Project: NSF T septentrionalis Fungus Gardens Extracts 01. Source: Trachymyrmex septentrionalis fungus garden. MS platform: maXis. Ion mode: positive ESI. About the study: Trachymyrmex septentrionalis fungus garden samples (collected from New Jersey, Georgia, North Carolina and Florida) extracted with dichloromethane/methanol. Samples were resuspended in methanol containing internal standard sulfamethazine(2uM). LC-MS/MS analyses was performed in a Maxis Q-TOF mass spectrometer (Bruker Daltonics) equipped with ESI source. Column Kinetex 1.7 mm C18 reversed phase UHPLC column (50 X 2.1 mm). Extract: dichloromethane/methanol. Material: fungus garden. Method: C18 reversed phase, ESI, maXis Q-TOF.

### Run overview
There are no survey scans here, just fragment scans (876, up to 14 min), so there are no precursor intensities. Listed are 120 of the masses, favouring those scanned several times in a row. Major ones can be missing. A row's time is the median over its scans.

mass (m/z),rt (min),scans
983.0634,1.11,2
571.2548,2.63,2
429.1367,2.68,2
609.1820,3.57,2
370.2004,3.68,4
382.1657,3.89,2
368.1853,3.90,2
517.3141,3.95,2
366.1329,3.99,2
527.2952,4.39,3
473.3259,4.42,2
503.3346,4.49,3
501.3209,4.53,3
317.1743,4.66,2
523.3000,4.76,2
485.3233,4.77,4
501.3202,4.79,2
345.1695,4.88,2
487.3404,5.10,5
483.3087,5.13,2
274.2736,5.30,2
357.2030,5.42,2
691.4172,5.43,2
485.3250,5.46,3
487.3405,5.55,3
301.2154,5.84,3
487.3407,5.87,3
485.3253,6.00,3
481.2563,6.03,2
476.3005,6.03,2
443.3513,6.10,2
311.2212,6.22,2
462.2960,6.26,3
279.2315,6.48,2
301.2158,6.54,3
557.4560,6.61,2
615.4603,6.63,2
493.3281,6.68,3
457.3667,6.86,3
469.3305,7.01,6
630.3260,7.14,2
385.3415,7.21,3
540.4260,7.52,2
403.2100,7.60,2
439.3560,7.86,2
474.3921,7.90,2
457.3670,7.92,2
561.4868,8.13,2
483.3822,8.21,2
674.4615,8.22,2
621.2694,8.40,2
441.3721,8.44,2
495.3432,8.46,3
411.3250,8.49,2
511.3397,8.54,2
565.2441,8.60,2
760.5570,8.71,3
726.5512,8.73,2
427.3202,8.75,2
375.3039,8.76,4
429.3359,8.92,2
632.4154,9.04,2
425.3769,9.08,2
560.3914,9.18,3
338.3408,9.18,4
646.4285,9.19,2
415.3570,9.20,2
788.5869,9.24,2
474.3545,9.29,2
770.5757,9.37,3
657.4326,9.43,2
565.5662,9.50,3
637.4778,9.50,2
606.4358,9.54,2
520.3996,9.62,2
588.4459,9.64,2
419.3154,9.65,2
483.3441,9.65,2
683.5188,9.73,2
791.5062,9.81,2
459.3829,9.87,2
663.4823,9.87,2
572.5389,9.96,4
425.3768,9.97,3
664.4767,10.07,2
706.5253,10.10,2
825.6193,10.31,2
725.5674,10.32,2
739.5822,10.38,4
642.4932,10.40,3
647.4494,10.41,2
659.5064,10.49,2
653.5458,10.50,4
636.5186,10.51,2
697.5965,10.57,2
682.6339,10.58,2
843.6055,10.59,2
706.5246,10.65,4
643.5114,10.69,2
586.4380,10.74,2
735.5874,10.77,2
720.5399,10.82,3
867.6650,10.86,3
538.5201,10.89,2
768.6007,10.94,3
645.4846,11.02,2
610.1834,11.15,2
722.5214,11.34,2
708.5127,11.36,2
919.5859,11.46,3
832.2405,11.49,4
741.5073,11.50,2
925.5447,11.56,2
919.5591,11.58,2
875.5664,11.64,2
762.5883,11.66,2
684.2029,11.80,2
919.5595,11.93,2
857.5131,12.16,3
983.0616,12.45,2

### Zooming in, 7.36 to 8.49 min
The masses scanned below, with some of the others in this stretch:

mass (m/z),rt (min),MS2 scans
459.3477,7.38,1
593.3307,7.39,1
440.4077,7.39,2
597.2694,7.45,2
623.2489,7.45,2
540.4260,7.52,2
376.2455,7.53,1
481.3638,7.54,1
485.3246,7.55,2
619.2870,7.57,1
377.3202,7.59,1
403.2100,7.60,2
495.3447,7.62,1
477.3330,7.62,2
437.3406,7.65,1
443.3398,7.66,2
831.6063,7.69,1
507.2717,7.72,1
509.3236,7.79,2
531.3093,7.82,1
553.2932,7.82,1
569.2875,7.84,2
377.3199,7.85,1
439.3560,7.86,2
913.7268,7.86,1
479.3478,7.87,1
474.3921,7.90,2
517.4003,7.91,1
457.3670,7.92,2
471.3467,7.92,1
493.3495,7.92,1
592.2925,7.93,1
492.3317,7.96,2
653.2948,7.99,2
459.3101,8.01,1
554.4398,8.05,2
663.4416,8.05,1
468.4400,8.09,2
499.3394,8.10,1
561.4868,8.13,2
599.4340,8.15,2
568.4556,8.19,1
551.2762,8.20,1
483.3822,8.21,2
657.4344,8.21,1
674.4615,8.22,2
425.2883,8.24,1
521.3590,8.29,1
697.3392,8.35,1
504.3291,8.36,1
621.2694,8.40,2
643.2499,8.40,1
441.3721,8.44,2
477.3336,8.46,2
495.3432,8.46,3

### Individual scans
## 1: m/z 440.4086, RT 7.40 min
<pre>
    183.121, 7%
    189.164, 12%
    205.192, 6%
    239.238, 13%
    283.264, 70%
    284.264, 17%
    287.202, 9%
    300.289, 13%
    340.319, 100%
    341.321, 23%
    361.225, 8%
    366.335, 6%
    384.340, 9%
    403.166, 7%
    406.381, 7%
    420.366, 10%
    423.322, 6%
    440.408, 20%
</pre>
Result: Tentative composition C27H54NO3+.
Annotated peaks: m/z 189.164 C14H21+; m/z 283.264 C18H35O2+; m/z 300.289 C18H38NO2+; m/z 340.319 C21H42NO2+; m/z 366.335 C23H44NO2+ (C4H10O lost); m/z 440.408 C27H54NO3+ precursor

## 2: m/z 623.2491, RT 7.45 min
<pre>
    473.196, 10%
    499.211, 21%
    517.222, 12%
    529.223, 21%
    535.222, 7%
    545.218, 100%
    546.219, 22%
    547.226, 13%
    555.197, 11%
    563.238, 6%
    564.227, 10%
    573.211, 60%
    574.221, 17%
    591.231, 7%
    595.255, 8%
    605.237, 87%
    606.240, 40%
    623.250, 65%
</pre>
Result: C35H35N4O7+; most likely C35H34N4O7 as [M+H]+. No structure assigned. Class: Tetrapyrroles and derivatives.
Annotated peaks: m/z 535.222 C33H31N2O5+ (C2H4N2O2 lost); m/z 545.218 C33H29N4O4+ (C2H6O3 lost); m/z 555.197 C31H29N3O7+•; m/z 573.211 C34H29N4O5+; m/z 574.221 C34H30N4O5+•; m/z 595.255 C34H35N4O6+ (CO lost); m/z 605.237 C35H33N4O6+ (H2O lost); m/z 623.250 C35H35N4O7+ precursor

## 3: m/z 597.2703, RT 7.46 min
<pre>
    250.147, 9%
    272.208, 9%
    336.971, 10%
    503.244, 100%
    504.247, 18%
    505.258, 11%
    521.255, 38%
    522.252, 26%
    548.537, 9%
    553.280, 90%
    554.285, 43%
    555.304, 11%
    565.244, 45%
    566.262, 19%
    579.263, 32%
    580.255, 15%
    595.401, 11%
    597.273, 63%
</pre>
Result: Tentative composition C34H37N4O6+. Class: Tetrapyrroles and derivatives.
Annotated peaks: m/z 521.255 C32H33N4O3+ (C2H4O3 lost); m/z 522.252 C33H34N2O4+•; m/z 553.280 C33H37N4O4+ (CO2 lost); m/z 565.244 C33H33N4O5+ (CH4O lost); m/z 597.273 C34H37N4O6+ precursor

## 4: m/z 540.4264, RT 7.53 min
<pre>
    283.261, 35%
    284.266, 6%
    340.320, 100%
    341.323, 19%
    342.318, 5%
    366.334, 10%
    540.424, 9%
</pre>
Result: Tentative composition C31H58NO6+. This scan alone may not settle the call.
Annotated peaks: m/z 340.320 C21H42NO2+; m/z 540.424 C31H58NO6+ precursor

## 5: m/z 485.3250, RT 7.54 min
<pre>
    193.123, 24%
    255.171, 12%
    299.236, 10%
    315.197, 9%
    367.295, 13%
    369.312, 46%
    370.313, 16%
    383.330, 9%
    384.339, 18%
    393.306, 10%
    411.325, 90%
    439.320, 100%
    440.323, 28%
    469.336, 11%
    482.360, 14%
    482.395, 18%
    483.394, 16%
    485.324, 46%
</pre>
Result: C30H45O5+; most likely C30H44O5 as [M+H]+. No structure assigned.
Chance of each structure for C30H44O5 [M+H]+: C=C(C)C1CCC2(C(=O)O)CCC3(C)C(CCC4C5(C)CC(=O)OC(=O)C(C)(C)C5CCC43C)C12, p=13%; C=C(C)C1CCC2(C(=O)O)CCC3(C(=O)O)C(CCC4C5(C)CCC(=O)C(C)(C)C5CCC43C)C12, p=3%; something else, p=84%
Annotated peaks: m/z 299.236 C21H31O+; m/z 383.330 C27H43O+; m/z 384.339 C27H44O+•; m/z 411.325 C28H43O2+ (C2H2O3 lost); m/z 439.320 C29H43O3+ (CH2O2 lost); m/z 485.324 C30H45O5+ precursor

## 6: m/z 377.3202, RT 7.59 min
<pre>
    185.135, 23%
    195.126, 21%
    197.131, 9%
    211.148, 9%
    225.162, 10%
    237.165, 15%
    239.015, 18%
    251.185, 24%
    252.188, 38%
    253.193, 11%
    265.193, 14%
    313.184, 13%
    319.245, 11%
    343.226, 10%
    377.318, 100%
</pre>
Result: Tentative composition C28H41+. Another ion of the same compound would help confirm this.

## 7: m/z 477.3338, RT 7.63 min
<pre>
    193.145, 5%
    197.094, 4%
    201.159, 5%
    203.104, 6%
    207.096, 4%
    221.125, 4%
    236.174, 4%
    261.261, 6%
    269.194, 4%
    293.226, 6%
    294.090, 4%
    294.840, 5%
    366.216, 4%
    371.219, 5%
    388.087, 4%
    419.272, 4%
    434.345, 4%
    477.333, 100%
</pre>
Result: Composition C30H46NaO3+; not identified further. Another ion of the same compound would help confirm this.

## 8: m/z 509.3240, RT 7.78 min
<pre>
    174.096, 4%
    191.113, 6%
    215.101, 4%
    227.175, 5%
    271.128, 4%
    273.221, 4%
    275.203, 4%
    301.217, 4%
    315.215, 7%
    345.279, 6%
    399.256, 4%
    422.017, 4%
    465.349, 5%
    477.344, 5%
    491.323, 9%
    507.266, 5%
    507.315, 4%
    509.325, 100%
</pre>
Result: Tentative composition C30H46NaO5+. This scan alone may not settle the call.

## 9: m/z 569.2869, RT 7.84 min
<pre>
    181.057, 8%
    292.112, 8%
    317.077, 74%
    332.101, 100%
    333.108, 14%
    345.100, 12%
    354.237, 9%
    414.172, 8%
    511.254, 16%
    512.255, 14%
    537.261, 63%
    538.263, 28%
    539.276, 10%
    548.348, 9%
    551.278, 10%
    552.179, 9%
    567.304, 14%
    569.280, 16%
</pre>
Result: Mass differences fit H2O to 551.278, CH4O to 537.261. No formula scored well. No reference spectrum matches.

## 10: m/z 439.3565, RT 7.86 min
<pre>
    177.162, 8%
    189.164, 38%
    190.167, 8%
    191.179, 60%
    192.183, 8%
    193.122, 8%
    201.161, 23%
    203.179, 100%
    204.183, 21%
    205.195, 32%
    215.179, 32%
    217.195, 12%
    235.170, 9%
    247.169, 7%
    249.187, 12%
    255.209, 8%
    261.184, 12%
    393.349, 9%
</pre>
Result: Composition C30H47O2+; not identified further. Class: Prenol lipids.
Annotated peaks: m/z 189.164 C14H21+; m/z 191.179 C14H23+; m/z 193.122 C12H17O2+; m/z 203.179 C15H23+; m/z 205.195 C15H25+; m/z 215.179 C16H23+; m/z 217.195 C16H25+; m/z 235.170 C15H23O2+; m/z 247.169 C16H23O2+; m/z 261.184 C17H25O2+

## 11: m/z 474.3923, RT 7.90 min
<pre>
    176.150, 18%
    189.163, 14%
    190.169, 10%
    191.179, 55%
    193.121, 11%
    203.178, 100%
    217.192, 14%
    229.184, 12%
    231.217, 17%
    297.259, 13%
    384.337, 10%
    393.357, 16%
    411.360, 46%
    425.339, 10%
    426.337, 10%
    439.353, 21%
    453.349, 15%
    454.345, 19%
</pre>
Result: Tentatively Ursolic acid, CC1CCC2(C(=O)O)CCC3(C)C(=CCC4C5(C)CCC(O)C(C)(C)C5CCC43C)C2C1C or a related isomer (C30H48O3, [M+NH4]+).

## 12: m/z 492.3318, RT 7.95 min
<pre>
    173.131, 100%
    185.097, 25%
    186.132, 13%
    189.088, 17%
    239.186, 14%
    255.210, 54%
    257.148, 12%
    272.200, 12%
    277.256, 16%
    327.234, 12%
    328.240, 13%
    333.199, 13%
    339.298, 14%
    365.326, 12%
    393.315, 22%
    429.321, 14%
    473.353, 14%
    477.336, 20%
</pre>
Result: Tentative composition C28H46NO6+. Much of the strong signal is not assigned to this ion.

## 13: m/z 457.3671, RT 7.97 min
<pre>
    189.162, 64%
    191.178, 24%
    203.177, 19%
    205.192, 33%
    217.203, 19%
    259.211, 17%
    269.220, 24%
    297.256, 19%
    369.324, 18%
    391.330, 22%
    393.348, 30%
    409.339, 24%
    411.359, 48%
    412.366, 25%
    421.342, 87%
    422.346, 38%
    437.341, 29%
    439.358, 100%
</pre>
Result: Composition C30H49O3+; not identified further.

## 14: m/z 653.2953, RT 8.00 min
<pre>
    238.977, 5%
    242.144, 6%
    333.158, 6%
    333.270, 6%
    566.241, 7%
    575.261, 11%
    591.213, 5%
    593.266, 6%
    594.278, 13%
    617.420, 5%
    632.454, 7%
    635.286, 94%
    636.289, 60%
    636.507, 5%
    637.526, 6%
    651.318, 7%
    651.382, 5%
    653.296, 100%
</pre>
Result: Tentative composition C36H45O11+.
Chance of each structure for C36H44O11 [M+H]+: CC=C(C)C(=O)OC1C2C3OC4(C(C)C)OC35C3=CC(=O)OC(c6ccoc6)C3(C)CCC5(O4)C3(C)C(CC(=O)OC)C1(C)CC23O (in silico), p=11%; something else, p=89%
Annotated peaks: m/z 575.261 C34H39O8+ (C2H6O3 lost); m/z 635.286 C36H43O10+ (H2O lost); m/z 636.289 C36H44O10+•; m/z 653.296 C36H45O11+ precursor

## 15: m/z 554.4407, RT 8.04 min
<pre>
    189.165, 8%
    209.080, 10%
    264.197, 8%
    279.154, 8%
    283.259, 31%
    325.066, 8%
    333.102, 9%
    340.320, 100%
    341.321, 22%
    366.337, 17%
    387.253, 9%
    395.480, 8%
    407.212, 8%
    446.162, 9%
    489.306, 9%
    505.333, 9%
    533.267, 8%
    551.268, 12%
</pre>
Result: Tentative composition C32H60NO6+.
Annotated peaks: m/z 209.080 C11H13O4+; m/z 340.320 C21H42NO2+; m/z 366.337 C23H44NO2+

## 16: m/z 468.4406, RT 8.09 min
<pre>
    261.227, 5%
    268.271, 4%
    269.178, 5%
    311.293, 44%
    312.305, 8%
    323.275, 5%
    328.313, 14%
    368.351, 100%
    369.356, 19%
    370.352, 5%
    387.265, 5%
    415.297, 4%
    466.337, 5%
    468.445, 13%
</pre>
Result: Composition C29H58NO3+; not identified further. This scan alone may not settle the call.
Annotated peaks: m/z 311.293 C20H39O2+; m/z 368.351 C23H46NO2+; m/z 468.445 C29H58NO3+ precursor

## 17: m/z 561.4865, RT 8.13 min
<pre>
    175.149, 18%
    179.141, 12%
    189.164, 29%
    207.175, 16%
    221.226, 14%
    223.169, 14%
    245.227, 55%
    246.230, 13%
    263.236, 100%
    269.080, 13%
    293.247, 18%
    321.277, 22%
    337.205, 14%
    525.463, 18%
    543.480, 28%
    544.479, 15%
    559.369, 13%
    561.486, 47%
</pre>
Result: Composition C36H65O4+; not identified further.
Annotated peaks: m/z 189.164 C14H21+; m/z 207.175 C14H23O+; m/z 221.226 C16H29+; m/z 223.169 C14H23O2+; m/z 245.227 C18H29+; m/z 263.236 C18H31O+; m/z 293.247 C19H33O2+; m/z 321.277 C21H37O2+; m/z 561.486 C36H65O4+ precursor

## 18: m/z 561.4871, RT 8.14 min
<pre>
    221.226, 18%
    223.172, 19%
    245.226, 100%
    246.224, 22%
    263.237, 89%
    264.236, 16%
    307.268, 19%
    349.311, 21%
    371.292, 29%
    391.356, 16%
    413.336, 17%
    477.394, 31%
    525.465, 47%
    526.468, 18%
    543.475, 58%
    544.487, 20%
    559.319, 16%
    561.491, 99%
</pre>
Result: Composition C36H65O4+; not identified further.

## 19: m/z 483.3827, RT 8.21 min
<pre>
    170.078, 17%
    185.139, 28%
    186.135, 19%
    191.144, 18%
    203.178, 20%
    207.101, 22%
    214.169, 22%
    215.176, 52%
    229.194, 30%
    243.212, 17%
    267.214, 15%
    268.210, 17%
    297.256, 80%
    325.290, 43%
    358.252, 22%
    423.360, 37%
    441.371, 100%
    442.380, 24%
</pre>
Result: Composition C32H51O3+; not identified further.

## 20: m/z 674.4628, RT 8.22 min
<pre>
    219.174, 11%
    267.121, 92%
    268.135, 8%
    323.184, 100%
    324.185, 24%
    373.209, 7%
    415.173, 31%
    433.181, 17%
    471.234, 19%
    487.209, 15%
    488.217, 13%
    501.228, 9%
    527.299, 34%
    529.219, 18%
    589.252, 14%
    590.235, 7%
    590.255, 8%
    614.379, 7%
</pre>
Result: [M+NH4]+ of C39H60O8, probably CC(C)(C)c1cc(CCC(=O)OCC(CO)(CO)COC(=O)CCc2cc(C(C)(C)C)c(O)c(C(C)(C)C)c2)cc(C(C)(C)C)c1O. This scan alone may not settle the call.
Chance of each structure for C39H60O8 [M+NH4]+: CC(C)(C)c1cc(CCC(=O)OCC(CO)(CO)COC(=O)CCc2cc(C(C)(C)C)c(O)c(C(C)(C)C)c2)cc(C(C)(C)C)c1O, p=73%; something else, p=27%
Annotated peaks: m/z 219.174 C15H23O+ (piece *Cc1cc(C(C)(C)C)c(O)c(C(C)(C)C)c1); m/z 267.121 C14H19O5+; m/z 323.184 C18H27O5+

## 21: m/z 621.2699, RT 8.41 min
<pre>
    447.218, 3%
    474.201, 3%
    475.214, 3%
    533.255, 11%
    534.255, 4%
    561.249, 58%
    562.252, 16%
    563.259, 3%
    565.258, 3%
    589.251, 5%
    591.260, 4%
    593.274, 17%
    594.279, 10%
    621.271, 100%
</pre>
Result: C36H37N4O6+; most likely C36H36N4O6 as [M+H]+. No structure assigned. Class: Tetrapyrroles and derivatives.
Annotated peaks: m/z 474.201 C27H28N3O5+; m/z 533.255 C33H33N4O3+ (C3H4O3 lost); m/z 561.249 C34H33N4O4+ (C2H4O2 lost); m/z 591.260 C35H35N4O5+ (CH2O lost); m/z 593.274 C35H37N4O5+ (CO lost); m/z 621.271 C36H37N4O6+ precursor

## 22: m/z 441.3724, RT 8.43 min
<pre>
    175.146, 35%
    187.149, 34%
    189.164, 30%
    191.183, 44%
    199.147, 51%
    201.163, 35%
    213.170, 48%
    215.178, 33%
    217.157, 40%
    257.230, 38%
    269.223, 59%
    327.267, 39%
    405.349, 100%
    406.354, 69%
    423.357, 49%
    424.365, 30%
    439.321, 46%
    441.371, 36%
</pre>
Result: Composition C30H49O2+; not identified further. Much of the strong signal is not assigned to this ion.

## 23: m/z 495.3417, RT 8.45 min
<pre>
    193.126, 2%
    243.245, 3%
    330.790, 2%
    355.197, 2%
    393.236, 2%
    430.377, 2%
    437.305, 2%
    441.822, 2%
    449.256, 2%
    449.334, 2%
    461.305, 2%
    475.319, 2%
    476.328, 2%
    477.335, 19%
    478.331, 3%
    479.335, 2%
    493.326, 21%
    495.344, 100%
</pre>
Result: Tentative composition C30H48NaO4+. This scan alone may not settle the call.

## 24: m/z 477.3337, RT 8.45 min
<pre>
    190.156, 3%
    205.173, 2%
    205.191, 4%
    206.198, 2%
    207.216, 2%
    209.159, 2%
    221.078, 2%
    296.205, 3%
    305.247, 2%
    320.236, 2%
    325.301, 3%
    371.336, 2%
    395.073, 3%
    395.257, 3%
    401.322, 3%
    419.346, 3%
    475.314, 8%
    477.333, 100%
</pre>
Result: Composition C30H46NaO3+; not identified further. Another ion of the same compound would help confirm this.

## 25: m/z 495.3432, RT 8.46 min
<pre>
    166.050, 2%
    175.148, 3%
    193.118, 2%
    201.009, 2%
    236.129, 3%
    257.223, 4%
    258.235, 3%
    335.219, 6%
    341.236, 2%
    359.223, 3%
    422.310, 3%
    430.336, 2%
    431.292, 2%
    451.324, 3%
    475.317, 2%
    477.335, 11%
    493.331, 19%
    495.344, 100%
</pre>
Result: Tentative composition C30H48NaO4+.

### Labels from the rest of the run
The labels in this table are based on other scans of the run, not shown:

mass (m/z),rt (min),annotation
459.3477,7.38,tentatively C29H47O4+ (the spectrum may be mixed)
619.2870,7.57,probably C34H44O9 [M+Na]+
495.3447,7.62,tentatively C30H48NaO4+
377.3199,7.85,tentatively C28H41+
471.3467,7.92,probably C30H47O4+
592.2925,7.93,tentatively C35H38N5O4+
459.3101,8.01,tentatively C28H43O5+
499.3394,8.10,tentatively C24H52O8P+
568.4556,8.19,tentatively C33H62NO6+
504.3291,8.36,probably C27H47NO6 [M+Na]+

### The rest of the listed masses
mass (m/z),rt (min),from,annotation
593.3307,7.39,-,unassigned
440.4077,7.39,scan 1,tentatively C27H54NO3+
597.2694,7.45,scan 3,tentatively C34H37N4O6+
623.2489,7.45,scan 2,probably C35H34N4O7 [M+H]+
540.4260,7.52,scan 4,tentatively C31H58NO6+
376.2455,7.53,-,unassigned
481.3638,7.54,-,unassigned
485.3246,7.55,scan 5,probably C30H44O5 [M+H]+
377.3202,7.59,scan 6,tentatively C28H41+
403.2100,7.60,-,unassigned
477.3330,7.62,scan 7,probably C30H46NaO3+
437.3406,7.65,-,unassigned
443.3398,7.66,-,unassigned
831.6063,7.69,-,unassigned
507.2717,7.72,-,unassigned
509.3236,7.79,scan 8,tentatively C30H46NaO5+
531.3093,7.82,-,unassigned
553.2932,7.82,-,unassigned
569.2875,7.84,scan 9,unassigned
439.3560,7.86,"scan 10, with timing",probably [M+H-H2O]+ of the molecule that gives 474.3921 (tentatively Ursolic acid or an isomer)
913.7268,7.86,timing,probably [2M+H]+ of the molecule that gives 474.3921 (tentatively Ursolic acid or an isomer)
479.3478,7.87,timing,probably [M+Na]+ of the molecule that gives 474.3921 (tentatively Ursolic acid or an isomer)
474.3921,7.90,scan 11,"tentatively Ursolic acid or an isomer, C30H48O3 [M+NH4]+"
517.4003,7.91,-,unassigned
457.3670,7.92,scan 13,probably C30H49O3+
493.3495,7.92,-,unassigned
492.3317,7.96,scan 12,tentatively C28H46NO6+ (the spectrum may be mixed)
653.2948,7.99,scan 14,tentatively C36H45O11+
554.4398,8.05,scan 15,tentatively C32H60NO6+
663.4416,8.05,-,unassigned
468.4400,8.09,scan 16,probably C29H58NO3+
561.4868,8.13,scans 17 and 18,C36H65O4+
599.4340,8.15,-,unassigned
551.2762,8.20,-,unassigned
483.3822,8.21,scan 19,probably C32H51O3+
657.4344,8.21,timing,"probably [M+H]+ of the molecule that gives 674.4615 (C39H60O8), usually a lab contaminant"
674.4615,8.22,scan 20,"likely CC(C)(C)c1cc(CCC(=O)OCC(CO)(CO)COC(=O)CCc2cc(C(C)(C)C)c(O)c(C(C)(C)C)c2)cc(C(C)(C)C)c1O, C39H60O8 [M+NH4]+, usually a lab contaminant"
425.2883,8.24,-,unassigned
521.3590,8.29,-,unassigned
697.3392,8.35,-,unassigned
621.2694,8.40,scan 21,probably C36H36N4O6 [M+H]+
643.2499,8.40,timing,probably [M+Na]+ of the molecule that gives 621.2694 (C36H36N4O6)
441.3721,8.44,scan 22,probably C30H49O2+ (the spectrum may be mixed)
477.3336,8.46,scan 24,probably C30H46NaO3+
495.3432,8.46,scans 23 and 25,tentatively C30H48NaO4+

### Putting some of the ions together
- At 7.90 min, 4 masses probably come from one molecule, tentatively Ursolic acid or an isomer (C30H48O3): 474.3921 [M+NH4]+, 479.3478 [M+Na]+, 439.3560 [M+H-H2O]+ and 913.7268 [2M+H]+.
- At 8.22 min, 2 masses probably come from one molecule, likely CC(C)(C)c1cc(CCC(=O)OCC(CO)(CO)COC(=O)CCc2cc(C(C)(C)C)c(O)c(C(C)(C)C)c2)cc(C(C)(C)C)c1O (C39H60O8), usually a lab contaminant: 674.4615 [M+NH4]+ and 657.4344 [M+H]+.
- At 8.40 min, 2 masses probably come from one molecule, C36H36N4O6: 621.2694 [M+H]+ and 643.2499 [M+Na]+.